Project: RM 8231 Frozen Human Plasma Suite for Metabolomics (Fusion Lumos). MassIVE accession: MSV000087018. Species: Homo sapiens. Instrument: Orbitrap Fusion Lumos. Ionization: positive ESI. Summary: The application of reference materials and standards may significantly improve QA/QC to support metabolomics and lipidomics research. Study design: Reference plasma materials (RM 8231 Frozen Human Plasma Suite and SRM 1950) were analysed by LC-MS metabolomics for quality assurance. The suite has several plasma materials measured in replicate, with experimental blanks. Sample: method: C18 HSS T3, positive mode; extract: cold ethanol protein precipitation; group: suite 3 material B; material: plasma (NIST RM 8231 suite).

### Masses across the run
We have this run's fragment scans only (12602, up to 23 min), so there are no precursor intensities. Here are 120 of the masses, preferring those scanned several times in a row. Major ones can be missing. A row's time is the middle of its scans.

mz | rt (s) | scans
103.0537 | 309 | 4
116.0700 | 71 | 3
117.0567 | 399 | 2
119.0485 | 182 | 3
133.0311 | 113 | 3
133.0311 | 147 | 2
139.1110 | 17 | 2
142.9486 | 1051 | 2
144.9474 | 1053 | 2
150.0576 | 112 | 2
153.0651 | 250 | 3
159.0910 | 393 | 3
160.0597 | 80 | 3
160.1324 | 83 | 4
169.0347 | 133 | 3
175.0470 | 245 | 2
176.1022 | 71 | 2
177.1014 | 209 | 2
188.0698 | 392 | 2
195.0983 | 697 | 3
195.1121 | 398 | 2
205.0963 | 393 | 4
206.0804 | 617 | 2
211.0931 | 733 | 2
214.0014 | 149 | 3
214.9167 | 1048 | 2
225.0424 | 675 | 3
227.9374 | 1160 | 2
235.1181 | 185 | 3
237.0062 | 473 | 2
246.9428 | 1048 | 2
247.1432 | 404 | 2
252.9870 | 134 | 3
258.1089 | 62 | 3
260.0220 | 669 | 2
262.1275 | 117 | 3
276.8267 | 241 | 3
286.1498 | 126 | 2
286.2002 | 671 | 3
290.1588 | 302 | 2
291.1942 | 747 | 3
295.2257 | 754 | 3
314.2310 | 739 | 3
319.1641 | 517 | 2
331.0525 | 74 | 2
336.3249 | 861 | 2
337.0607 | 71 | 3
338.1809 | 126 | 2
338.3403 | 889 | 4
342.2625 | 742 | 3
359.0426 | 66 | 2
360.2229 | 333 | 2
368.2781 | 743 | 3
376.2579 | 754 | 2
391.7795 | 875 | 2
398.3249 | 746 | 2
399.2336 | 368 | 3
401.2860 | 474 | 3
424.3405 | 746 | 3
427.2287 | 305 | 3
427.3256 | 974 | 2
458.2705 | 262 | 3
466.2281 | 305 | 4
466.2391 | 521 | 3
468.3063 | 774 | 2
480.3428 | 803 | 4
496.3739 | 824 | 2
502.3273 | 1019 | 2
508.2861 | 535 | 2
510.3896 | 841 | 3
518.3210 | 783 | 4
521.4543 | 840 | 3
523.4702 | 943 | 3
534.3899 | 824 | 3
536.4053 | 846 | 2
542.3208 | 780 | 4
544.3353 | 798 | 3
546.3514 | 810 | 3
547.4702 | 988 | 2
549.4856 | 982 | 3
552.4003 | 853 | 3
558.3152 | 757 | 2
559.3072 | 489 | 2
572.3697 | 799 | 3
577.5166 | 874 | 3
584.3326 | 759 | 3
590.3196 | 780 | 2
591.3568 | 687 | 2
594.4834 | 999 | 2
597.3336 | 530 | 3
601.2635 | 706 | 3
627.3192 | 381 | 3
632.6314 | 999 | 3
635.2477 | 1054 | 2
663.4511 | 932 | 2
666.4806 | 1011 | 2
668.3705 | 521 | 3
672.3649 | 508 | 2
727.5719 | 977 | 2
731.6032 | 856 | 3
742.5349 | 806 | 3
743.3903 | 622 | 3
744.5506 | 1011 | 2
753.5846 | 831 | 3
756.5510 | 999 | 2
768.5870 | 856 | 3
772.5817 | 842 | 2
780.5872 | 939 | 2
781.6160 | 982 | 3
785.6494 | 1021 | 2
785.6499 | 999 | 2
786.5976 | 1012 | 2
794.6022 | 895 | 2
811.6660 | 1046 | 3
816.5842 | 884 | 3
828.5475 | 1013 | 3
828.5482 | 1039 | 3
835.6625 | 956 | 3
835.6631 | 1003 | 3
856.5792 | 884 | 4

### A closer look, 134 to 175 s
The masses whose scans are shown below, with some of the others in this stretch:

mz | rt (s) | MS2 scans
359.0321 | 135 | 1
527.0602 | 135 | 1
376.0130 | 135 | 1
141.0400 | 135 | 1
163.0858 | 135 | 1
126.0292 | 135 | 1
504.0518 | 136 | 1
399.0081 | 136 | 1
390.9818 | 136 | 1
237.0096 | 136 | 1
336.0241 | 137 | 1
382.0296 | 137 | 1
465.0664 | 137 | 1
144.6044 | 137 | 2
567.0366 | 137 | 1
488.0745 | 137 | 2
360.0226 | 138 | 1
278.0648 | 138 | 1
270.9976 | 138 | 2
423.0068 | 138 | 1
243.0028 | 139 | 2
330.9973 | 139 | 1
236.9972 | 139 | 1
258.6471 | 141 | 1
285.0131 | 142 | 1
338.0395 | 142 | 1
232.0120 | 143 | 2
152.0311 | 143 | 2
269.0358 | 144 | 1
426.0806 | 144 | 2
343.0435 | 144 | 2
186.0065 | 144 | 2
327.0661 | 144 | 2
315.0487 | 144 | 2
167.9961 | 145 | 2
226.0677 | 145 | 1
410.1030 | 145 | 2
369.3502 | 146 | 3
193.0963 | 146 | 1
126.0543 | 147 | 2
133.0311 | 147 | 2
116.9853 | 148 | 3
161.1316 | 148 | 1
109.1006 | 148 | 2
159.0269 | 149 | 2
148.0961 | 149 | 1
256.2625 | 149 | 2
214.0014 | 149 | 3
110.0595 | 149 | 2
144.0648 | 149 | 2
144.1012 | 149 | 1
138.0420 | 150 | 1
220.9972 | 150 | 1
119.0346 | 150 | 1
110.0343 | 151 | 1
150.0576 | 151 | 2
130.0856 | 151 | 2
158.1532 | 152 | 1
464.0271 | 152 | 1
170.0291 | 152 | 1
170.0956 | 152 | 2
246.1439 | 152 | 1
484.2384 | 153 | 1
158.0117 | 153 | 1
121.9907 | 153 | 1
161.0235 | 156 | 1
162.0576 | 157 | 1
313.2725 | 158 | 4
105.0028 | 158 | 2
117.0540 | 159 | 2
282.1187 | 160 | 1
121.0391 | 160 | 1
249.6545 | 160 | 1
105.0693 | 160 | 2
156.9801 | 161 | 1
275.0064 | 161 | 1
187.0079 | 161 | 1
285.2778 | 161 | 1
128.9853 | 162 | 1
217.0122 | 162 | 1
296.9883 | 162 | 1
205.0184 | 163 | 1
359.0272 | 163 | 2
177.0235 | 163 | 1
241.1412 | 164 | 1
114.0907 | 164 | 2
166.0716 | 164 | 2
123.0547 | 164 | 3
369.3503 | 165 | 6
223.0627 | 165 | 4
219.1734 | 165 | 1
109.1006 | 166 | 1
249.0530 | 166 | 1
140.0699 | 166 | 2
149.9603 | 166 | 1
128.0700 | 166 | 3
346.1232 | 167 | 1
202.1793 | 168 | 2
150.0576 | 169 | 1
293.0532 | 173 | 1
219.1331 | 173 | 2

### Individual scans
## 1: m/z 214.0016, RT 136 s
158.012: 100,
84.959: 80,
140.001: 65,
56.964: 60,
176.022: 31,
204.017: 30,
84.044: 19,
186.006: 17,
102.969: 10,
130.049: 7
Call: Probably not a sample metabolite as such: calcium adduct ion, CaC6H8NO5+. Estimated probability 0.79.

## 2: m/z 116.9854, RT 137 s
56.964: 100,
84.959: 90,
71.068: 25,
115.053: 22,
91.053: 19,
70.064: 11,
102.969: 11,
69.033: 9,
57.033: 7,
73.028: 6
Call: Reads as inorganic or metal-containing ion. Estimated probability 0.80.

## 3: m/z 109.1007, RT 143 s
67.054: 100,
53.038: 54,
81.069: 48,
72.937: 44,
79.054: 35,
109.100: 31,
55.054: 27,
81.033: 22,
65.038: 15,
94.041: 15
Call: Composition C8H13+; not identified further. May be an in-source fragment. Estimated probability 0.99.
Peak assignments: 53.038 C4H5+ loss of C4H8 | 55.054 C4H7+ loss of C4H6 | 65.038 C5H5+ loss of C3H8 | 67.054 C5H7+ loss of C3H6 | 79.054 C6H7+ loss of C2H6 | 81.069 C6H9+ loss of C2H4 | 109.100 C8H13+ (precursor)

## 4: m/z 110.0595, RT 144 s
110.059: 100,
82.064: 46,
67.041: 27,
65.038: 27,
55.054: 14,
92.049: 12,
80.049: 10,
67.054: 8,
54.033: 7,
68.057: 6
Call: Composition C6H8NO+; not identified further. Estimated probability 1.00.
Peak assignments: 54.033 C3H4N+ loss of C3H4O | 55.054 C4H7+ loss of C2HNO | 65.038 C5H5+ loss of CH3NO | 67.054 C5H7+ loss of HNCO | 80.049 C5H6N+ loss of CH2O | 82.064 C5H8N+ loss of CO | 92.049 C6H6N+ loss of H2O | 110.059 C6H8NO+ (precursor)

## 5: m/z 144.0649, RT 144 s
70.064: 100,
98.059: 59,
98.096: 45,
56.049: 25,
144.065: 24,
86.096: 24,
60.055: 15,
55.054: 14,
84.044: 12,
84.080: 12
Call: Composition C6H10NO3+; not identified further. Estimated probability 0.95.
Peak assignments: 55.054 C4H7+ loss of C2H3NO3 | 56.049 C3H6N+ loss of C3H4O3 | 70.064 C4H8N+ loss of C2H2O3 | 84.044 C4H6NO+ loss of C2H4O2 | 98.059 C5H8NO+ loss of CH2O2 | 144.065 C6H10NO3+ (precursor)

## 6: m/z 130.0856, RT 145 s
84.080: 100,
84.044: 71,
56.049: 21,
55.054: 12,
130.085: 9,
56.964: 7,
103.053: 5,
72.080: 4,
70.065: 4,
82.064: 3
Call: Composition C6H12NO2+; not identified further. Estimated probability 1.00.
Peak assignments: 55.054 C4H7+ loss of C2H5NO2 | 56.049 C3H6N+ loss of C3H6O2 | 84.044 C4H6NO+ loss of C2H6O | 84.080 C5H10N+ loss of CH2O2 | 130.085 C6H12NO2+ (precursor)

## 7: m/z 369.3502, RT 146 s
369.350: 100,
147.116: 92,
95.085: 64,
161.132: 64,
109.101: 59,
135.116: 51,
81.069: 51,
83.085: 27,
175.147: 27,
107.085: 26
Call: Composition C27H45+; not identified further. Estimated probability 1.00. Likely class: Steroids and steroid derivatives.
Peak assignments: 81.069 C6H9+ | 83.085 C6H11+ | 95.085 C7H11+ | 107.085 C8H11+ | 109.101 C8H13+ | 135.116 C10H15+ | 147.116 C11H15+ | 161.132 C12H17+ | 175.147 C13H19+ loss of C14H26 | 369.350 C27H45+ (precursor)

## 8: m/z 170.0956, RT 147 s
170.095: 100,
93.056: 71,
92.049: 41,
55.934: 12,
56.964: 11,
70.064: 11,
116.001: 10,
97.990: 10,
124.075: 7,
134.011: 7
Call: Composition C12H12N+; not identified further. Estimated probability 1.00. Likely class: Benzene and substituted derivatives.
Peak assignments: 70.064 C4H8N+ loss of C8H4 | 92.049 C6H6N+ loss of C6H6 | 93.056 C6H7N+• | 170.095 C12H12N+ (precursor)

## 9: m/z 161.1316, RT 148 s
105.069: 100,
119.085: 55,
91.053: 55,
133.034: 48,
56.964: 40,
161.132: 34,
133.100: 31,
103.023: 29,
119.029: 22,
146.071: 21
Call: Composition C12H17+; not identified further. Estimated probability 0.99.
Peak assignments: 91.053 C7H7+ loss of C5H10 | 105.069 C8H9+ loss of C4H8 | 119.085 C9H11+ loss of C3H6 | 133.100 C10H13+ loss of C2H4 | 161.132 C12H17+ (precursor)

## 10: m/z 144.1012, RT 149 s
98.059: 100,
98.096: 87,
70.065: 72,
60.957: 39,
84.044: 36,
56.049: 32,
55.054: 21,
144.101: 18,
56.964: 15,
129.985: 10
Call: Composition C7H14NO2+; not identified further. Estimated probability 0.99.
Peak assignments: 55.054 C4H7+ loss of C3H7NO2 | 56.049 C3H6N+ loss of C4H8O2 | 70.065 C4H8N+ loss of C3H6O2 | 84.044 C4H6NO+ loss of C3H8O | 98.059 C5H8NO+ loss of C2H6O | 98.096 C6H12N+ loss of CH2O2 | 144.101 C7H14NO2+ (precursor)

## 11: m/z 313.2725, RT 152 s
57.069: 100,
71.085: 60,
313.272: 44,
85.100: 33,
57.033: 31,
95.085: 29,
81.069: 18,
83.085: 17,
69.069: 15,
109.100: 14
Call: Lipid MG 16:0 (C19H38O4, [M+H-H2O]+); chains and positions are not fixed. Estimated probability 0.92.
Peak assignments: 57.033 C3H5O+ | 57.069 C4H9+ | 69.069 C5H9+ | 71.085 C5H11+ | 81.069 C6H9+ | 83.085 C6H11+ | 85.100 C6H13+ | 95.085 C7H11+ | 109.100 C8H13+ | 313.272 C19H37O3+ (precursor)

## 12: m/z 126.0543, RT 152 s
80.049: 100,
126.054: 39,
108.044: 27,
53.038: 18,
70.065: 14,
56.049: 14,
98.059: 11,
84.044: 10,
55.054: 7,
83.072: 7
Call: Likely formula C6H7NO2 ([M+H]+, ion C6H8NO2+). Estimated probability 0.77.
Peak assignments: 53.038 C4H5+ loss of C2H3NO2 | 55.054 C4H7+ loss of C2HNO2 | 56.049 C3H6N+ loss of C3H2O2 | 70.065 C4H8N+ loss of C2O2 | 80.049 C5H6N+ loss of CH2O2 | 84.044 C4H6NO+ loss of C2H2O | 98.059 C5H8NO+ loss of CO | 108.044 C6H6NO+ loss of H2O | 126.054 C6H8NO2+ (precursor)
Candidates for C6H7NO2 [M+H]+, with the chance of each: 4-Aminocatechol, Nc1ccc(O)c(O)c1, p=12% | 4-iminocyclohexa-1,5-diene-1,3-diol, N=C1C=CC(O)=CC1O, p=4% | 3-aminobenzene-1,2-diol, Nc1cccc(O)c1O, p=3% | something else, p=81%

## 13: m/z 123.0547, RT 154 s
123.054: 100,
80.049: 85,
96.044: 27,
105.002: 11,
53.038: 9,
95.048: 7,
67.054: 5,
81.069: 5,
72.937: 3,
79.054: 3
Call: [M+H]+ of C6H6N2O. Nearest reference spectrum Nicotinamide, NC(=O)c1cccnc1; the fit is partial, so an isomer is as likely. Ambiguous: Isonicotinamide (NC(=O)c1ccncc1) fits too.
Peak assignments: 53.038 C4H5+ loss of C2H2N2O | 80.049 C5H6N+ loss of HNCO | 96.044 C5H6NO+ loss of HCN | 123.054 C6H7N2O+ (precursor)

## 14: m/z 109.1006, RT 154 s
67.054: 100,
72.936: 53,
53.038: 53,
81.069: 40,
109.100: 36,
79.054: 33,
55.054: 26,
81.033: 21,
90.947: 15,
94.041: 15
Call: Composition C8H13+; not identified further. May be an in-source fragment. Estimated probability 0.99.
Peak assignments: 53.038 C4H5+ loss of C4H8 | 55.054 C4H7+ loss of C4H6 | 67.054 C5H7+ loss of C3H6 | 79.054 C6H7+ loss of C2H6 | 81.069 C6H9+ loss of C2H4 | 109.100 C8H13+ (precursor)

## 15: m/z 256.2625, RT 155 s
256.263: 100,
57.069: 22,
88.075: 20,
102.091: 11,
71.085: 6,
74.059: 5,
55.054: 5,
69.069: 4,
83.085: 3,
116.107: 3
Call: Palmitamide, C16H33NO, [M+H]+, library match (level 2). SMILES CCCCCCCCCCCCCCCC(N)=O Lipid shorthand: FA 16:0 amide. Chain, branch and double-bond positions are not determined.
Peak assignments: 55.054 C4H7+ | 57.069 C4H9+ loss of C12H25NO | 69.069 C5H9+ loss of C11H25NO | 71.085 C5H11+ loss of C11H23NO | 74.059 C3H8NO+ loss of C13H26 | 83.085 C6H11+ loss of C10H23NO | 88.075 C4H10NO+ loss of C12H24 | 102.091 C5H12NO+ loss of C11H22 | 116.107 C6H14NO+ loss of C10H20 | 256.263 C16H34NO+ (precursor)

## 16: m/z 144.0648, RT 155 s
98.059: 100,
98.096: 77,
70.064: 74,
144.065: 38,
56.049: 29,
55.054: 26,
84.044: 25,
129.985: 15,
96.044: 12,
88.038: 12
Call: Composition C6H10NO3+; not identified further. Estimated probability 0.95.
Peak assignments: 55.054 C4H7+ loss of C2H3NO3 | 56.049 C3H6N+ loss of C3H4O3 | 70.064 C4H8N+ loss of C2H2O3 | 84.044 C4H6NO+ loss of C2H4O2 | 88.038 C3H6NO2+ loss of C3H4O | 96.044 C5H6NO+ loss of CH4O2 | 98.059 C5H8NO+ loss of CH2O2 | 144.065 C6H10NO3+ (precursor)

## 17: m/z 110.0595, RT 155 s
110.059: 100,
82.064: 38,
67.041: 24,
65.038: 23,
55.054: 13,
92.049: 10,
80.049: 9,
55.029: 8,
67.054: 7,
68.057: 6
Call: Likely formula C6H7NO ([M+H]+, ion C6H8NO+). Estimated probability 0.76.
Peak assignments: 55.054 C4H7+ loss of C2HNO | 65.038 C5H5+ loss of CH3NO | 67.054 C5H7+ loss of HNCO | 80.049 C5H6N+ loss of CH2O | 82.064 C5H8N+ loss of CO | 92.049 C6H6N+ loss of H2O | 110.059 C6H8NO+ (precursor)

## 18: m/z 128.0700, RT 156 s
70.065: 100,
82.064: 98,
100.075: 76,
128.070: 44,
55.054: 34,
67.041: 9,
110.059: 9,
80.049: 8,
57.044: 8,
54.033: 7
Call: Composition C6H10NO2+; not identified further. Estimated probability 0.99.
Peak assignments: 54.033 C3H4N+ loss of C3H6O2 | 55.054 C4H7+ loss of C2H3NO2 | 70.065 C4H8N+ loss of C2H2O2 | 80.049 C5H6N+ loss of CH4O2 | 82.064 C5H8N+ loss of CH2O2 | 100.075 C5H10NO+ loss of CO | 110.059 C6H8NO+ loss of H2O | 128.070 C6H10NO2+ (precursor)

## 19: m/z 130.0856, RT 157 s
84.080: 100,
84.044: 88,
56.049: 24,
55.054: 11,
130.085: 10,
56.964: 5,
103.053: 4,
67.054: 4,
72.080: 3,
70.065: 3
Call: Composition C6H12NO2+; not identified further. Estimated probability 1.00.
Peak assignments: 55.054 C4H7+ loss of C2H5NO2 | 56.049 C3H6N+ loss of C3H6O2 | 84.044 C4H6NO+ loss of C2H6O | 84.080 C5H10N+ loss of CH2O2 | 130.085 C6H12NO2+ (precursor)

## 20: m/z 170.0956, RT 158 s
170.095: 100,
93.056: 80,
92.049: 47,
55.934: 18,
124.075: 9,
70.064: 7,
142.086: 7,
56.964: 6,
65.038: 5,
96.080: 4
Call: Composition C12H12N+; not identified further. Estimated probability 1.00. Likely class: Benzene and substituted derivatives.
Peak assignments: 65.038 C5H5+ loss of C7H7N | 70.064 C4H8N+ loss of C8H4 | 92.049 C6H6N+ loss of C6H6 | 93.056 C6H7N+• | 170.095 C12H12N+ (precursor)

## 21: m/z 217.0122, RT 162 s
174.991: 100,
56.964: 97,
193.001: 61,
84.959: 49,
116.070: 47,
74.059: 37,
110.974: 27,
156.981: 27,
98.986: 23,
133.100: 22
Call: Probably not a sample metabolite as such: calcium adduct ion, CaC5H9N2O5+. Estimated probability 0.51.

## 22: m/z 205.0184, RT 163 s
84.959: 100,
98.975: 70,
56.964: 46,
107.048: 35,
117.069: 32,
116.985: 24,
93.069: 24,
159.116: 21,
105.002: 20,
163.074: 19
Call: Probably not a sample metabolite as such: calcium adduct ion, CaC4H11N3O2S+. Estimated probability 0.53.

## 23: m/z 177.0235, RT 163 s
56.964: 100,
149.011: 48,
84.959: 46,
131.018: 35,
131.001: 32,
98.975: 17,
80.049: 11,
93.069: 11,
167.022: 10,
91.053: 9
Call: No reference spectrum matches. No formula scored well. Losses from the precursor: CH2O2 to 131.018.

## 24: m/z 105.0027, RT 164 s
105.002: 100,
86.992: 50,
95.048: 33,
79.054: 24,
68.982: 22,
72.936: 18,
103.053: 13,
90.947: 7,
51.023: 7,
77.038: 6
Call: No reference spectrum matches. No formula scored well. Losses from the precursor: H2O to 86.992, 2 H2O to 68.982.

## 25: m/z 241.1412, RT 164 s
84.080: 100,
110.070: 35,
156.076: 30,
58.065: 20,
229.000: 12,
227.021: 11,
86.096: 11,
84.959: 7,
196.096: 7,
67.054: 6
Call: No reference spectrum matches. No formula scored well. Fragments with one fitting formula: 156.076 C6H10N3O2+, 110.070 C5H8N3+, 86.096 C5H12N+, 84.080 C5H10N+, 67.054 C5H7+, 58.065 C3H8N+.

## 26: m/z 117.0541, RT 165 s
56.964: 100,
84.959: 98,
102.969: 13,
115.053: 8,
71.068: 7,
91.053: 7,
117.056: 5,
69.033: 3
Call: Ion formula probably C5H9O3+. The call may need more than this one scan. Much of the strong signal is not assigned to this ion.

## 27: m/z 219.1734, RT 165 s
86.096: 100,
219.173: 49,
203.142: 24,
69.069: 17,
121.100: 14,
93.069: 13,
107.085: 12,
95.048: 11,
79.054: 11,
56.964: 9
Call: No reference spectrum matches. No formula scored well. Fragments with one fitting formula: 121.100 C9H13+, 107.085 C8H11+, 95.048 C6H7O+, 93.069 C7H9+, 79.054 C6H7+, 69.069 C5H9+.

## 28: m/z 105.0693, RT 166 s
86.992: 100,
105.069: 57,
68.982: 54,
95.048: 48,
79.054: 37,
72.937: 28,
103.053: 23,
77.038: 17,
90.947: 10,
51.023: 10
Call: Ion formula probably C8H9+.

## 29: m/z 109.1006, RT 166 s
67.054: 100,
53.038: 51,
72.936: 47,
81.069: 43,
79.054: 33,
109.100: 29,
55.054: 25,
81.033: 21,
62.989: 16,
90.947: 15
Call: Composition C8H13+; not identified further. May be an in-source fragment. Estimated probability 1.00.
Peak assignments: 53.038 C4H5+ loss of C4H8 | 55.054 C4H7+ loss of C4H6 | 67.054 C5H7+ loss of C3H6 | 79.054 C6H7+ loss of C2H6 | 81.069 C6H9+ loss of C2H4 | 109.100 C8H13+ (precursor)

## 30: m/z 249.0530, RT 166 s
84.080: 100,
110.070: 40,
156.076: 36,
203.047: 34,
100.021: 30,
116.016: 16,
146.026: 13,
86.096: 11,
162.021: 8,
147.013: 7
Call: Likely formula C8H12N2O5S ([M+H]+, ion C8H13N2O5S+). Estimated probability 0.77. Likely class: Carboxylic acids and derivatives.
Peak assignments: 84.080 C5H10N+ loss of C3H3NO5S | 86.096 C5H12N+ loss of C3HNO5S | 100.021 C4H6NS+ loss of C4H7NO5 | 116.016 C4H6NOS+ loss of C4H7NO4 | 146.026 C5H8NO2S+ loss of C3H5NO3 | 162.021 C5H8NO3S+ loss of C3H5NO2 | 203.047 C7H11N2O3S+ loss of CH2O2

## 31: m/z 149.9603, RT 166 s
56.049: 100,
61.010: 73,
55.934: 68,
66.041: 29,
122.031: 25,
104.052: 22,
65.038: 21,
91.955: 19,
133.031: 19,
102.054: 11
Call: Probably not a sample metabolite as such: iron adduct ion, FeC2H6O4+. A better scan would help confirm this. Estimated probability 0.95.

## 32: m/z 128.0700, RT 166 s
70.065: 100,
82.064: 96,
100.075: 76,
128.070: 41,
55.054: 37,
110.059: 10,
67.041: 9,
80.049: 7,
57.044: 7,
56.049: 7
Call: Composition C6H10NO2+; not identified further. Estimated probability 0.99.
Peak assignments: 55.054 C4H7+ loss of C2H3NO2 | 56.049 C3H6N+ loss of C3H4O2 | 70.065 C4H8N+ loss of C2H2O2 | 80.049 C5H6N+ loss of CH4O2 | 82.064 C5H8N+ loss of CH2O2 | 100.075 C5H10NO+ loss of CO | 110.059 C6H8NO+ loss of H2O | 128.070 C6H10NO2+ (precursor)

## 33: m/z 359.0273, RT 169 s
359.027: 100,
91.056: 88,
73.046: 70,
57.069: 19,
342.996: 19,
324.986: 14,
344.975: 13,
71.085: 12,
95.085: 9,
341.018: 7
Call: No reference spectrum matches. No formula scored well. Fragments with one fitting formula: 95.085 C7H11+, 71.085 C5H11+, 57.069 C4H9+.

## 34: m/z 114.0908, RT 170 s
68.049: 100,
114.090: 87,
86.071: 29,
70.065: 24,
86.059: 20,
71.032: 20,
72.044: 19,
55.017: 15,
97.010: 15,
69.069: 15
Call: Likely formula C6H11NO ([M+H]+, ion C6H12NO+). Estimated probability 0.72.
Peak assignments: 55.017 C3H3O+ loss of C3H9N | 68.049 C4H6N+ loss of C2H6O | 69.069 C5H9+ loss of CH3NO | 70.065 C4H8N+ loss of C2H4O | 72.044 C3H6NO+ loss of C3H6 | 86.059 C4H8NO+ loss of C2H4 | 114.090 C6H12NO+ (precursor)
Candidates for C6H11NO [M+H]+, with the chance of each: Caprolactam, OC1=NCCCCC1, p=33% | 2-imino-4-methylpentanal, CC(C)CC(=N)C=O, p=5% | 2-iminohexanal, CCCCC(=N)C=O, p=5% | something else, p=57%

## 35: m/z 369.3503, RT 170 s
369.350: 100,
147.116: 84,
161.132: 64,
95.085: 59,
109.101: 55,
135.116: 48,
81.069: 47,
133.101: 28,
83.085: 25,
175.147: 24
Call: Composition C27H45+; not identified further. Estimated probability 1.00. Likely class: Steroids and steroid derivatives.
Peak assignments: 81.069 C6H9+ | 83.085 C6H11+ | 95.085 C7H11+ | 109.101 C8H13+ | 133.101 C10H13+ | 135.116 C10H15+ | 147.116 C11H15+ | 161.132 C12H17+ | 175.147 C13H19+ loss of C14H26 | 369.350 C27H45+ (precursor)

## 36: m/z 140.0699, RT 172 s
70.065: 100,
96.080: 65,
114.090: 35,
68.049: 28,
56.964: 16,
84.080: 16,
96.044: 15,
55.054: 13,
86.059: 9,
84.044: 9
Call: Composition C7H10NO2+; not identified further. Estimated probability 1.00.
Peak assignments: 55.054 C4H7+ loss of C3H3NO2 | 68.049 C4H6N+ loss of C3H4O2 | 70.065 C4H8N+ loss of C3H2O2 | 84.044 C4H6NO+ loss of C3H4O | 84.080 C5H10N+ loss of C2O2 | 86.059 C4H8NO+ loss of C3H2O | 96.044 C5H6NO+ loss of C2H4O | 96.080 C6H10N+ loss of CO2

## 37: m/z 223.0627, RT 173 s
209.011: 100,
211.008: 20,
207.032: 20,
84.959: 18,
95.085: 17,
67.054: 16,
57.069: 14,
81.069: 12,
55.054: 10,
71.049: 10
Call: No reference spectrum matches. No formula scored well. Fragments with one fitting formula: 95.085 C7H11+, 81.069 C6H9+, 71.049 C4H7O+, 67.054 C5H7+, 57.069 C4H9+, 55.054 C4H7+.

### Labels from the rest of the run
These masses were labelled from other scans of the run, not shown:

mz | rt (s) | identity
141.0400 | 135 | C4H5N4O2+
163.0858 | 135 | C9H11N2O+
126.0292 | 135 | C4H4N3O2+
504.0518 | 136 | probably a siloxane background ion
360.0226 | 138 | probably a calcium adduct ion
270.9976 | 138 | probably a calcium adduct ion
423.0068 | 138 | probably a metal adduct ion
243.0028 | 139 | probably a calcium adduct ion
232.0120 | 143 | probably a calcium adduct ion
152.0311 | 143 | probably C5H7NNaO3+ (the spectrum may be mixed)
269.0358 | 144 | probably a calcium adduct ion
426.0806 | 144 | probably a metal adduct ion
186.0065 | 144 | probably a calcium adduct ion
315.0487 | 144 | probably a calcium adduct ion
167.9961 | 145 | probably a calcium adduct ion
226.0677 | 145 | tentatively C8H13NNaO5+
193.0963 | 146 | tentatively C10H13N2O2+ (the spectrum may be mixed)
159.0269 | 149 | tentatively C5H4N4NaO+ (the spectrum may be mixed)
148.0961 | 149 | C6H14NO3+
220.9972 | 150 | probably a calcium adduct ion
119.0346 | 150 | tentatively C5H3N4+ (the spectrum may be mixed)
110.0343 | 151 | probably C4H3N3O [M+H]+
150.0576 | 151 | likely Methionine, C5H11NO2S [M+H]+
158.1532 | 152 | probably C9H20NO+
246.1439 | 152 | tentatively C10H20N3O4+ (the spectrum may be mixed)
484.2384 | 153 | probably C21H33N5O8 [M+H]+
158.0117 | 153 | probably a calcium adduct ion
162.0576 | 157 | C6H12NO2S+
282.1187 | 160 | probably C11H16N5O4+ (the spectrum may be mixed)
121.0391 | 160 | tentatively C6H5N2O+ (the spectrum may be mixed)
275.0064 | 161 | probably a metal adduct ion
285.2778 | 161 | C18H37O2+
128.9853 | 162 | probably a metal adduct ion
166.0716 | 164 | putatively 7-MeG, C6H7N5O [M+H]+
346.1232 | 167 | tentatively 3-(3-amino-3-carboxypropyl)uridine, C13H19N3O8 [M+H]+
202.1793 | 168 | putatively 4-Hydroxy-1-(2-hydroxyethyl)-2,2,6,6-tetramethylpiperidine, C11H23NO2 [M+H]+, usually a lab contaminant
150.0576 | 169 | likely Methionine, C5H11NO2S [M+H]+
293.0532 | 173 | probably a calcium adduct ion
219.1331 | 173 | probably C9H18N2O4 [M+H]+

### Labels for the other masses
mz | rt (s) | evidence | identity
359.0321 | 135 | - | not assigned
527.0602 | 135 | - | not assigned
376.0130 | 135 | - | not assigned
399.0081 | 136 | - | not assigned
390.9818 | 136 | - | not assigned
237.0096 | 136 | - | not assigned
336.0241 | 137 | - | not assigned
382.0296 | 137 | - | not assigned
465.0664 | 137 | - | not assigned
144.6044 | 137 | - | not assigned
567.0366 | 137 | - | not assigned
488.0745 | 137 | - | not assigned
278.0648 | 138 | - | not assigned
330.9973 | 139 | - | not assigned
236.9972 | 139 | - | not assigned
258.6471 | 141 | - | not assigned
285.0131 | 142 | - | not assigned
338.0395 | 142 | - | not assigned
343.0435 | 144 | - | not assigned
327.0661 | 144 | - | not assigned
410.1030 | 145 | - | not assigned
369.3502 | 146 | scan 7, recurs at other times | C27H45+ (perhaps background, or a peak's tail)
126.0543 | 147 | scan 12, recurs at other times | probably C6H7NO2 [M+H]+ (perhaps background, or a peak's tail)
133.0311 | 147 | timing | probably [M+H-NH3]+ of the molecule that gives 150.0576 (likely Methionine)
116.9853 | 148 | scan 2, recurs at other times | probably an inorganic or metal-containing ion (perhaps background, or a peak's tail)
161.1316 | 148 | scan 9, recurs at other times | C12H17+ (perhaps background, or a peak's tail)
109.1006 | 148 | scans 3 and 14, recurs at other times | C8H13+ (perhaps background, or a peak's tail)
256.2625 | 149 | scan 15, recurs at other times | putatively Palmitamide or an isomer, C16H33NO [M+H]+, usually a lab contaminant (perhaps background, or a peak's tail)
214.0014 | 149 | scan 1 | probably a calcium adduct ion
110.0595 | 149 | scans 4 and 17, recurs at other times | probably C6H7NO [M+H]+ (perhaps background, or a peak's tail)
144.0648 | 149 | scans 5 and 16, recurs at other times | C6H10NO3+ (perhaps background, or a peak's tail)
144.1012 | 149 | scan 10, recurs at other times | C7H14NO2+ (perhaps background, or a peak's tail)
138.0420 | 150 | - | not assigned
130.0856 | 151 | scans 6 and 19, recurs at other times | C6H12NO2+ (perhaps background, or a peak's tail)
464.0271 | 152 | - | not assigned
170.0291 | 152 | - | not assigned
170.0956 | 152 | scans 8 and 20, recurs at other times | C12H12N+ (perhaps background, or a peak's tail)
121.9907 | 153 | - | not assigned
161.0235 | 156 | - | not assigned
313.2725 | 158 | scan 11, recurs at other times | MG 16:0, C19H38O4 [M+H-H2O]+ (perhaps background, or a peak's tail)
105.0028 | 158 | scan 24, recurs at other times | not assigned (perhaps background, or a peak's tail)
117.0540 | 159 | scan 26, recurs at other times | tentatively C5H9O3+ (the spectrum may be mixed) (perhaps background, or a peak's tail)
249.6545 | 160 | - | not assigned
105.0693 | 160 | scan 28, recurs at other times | tentatively C8H9+ (perhaps background, or a peak's tail)
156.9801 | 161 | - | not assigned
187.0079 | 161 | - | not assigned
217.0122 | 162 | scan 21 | probably a calcium adduct ion
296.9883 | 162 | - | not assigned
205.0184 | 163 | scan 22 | probably a calcium adduct ion
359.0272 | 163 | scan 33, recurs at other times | not assigned (perhaps background, or a peak's tail)
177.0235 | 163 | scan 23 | not assigned
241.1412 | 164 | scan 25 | not assigned
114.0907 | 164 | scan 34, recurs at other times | probably C6H11NO [M+H]+ (perhaps background, or a peak's tail)
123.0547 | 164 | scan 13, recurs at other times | tentatively Nicotinamide or an isomer, C6H6N2O [M+H]+ (perhaps background, or a peak's tail)
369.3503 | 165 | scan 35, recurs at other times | C27H45+ (perhaps background, or a peak's tail)
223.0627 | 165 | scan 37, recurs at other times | not assigned (perhaps background, or a peak's tail)
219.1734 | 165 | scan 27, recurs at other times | not assigned (perhaps background, or a peak's tail)
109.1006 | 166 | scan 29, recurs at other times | C8H13+ (perhaps background, or a peak's tail)
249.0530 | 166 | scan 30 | probably C8H12N2O5S [M+H]+
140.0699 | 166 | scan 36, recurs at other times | C7H10NO2+ (perhaps background, or a peak's tail)
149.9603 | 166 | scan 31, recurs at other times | probably an iron adduct ion (perhaps background, or a peak's tail)
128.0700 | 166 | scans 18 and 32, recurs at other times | C6H10NO2+ (perhaps background, or a peak's tail)

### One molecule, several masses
- At 151 s, 2 masses probably come from one molecule, likely Methionine (C5H11NO2S): 150.0576 [M+H]+ and 133.0311 [M+H-NH3]+.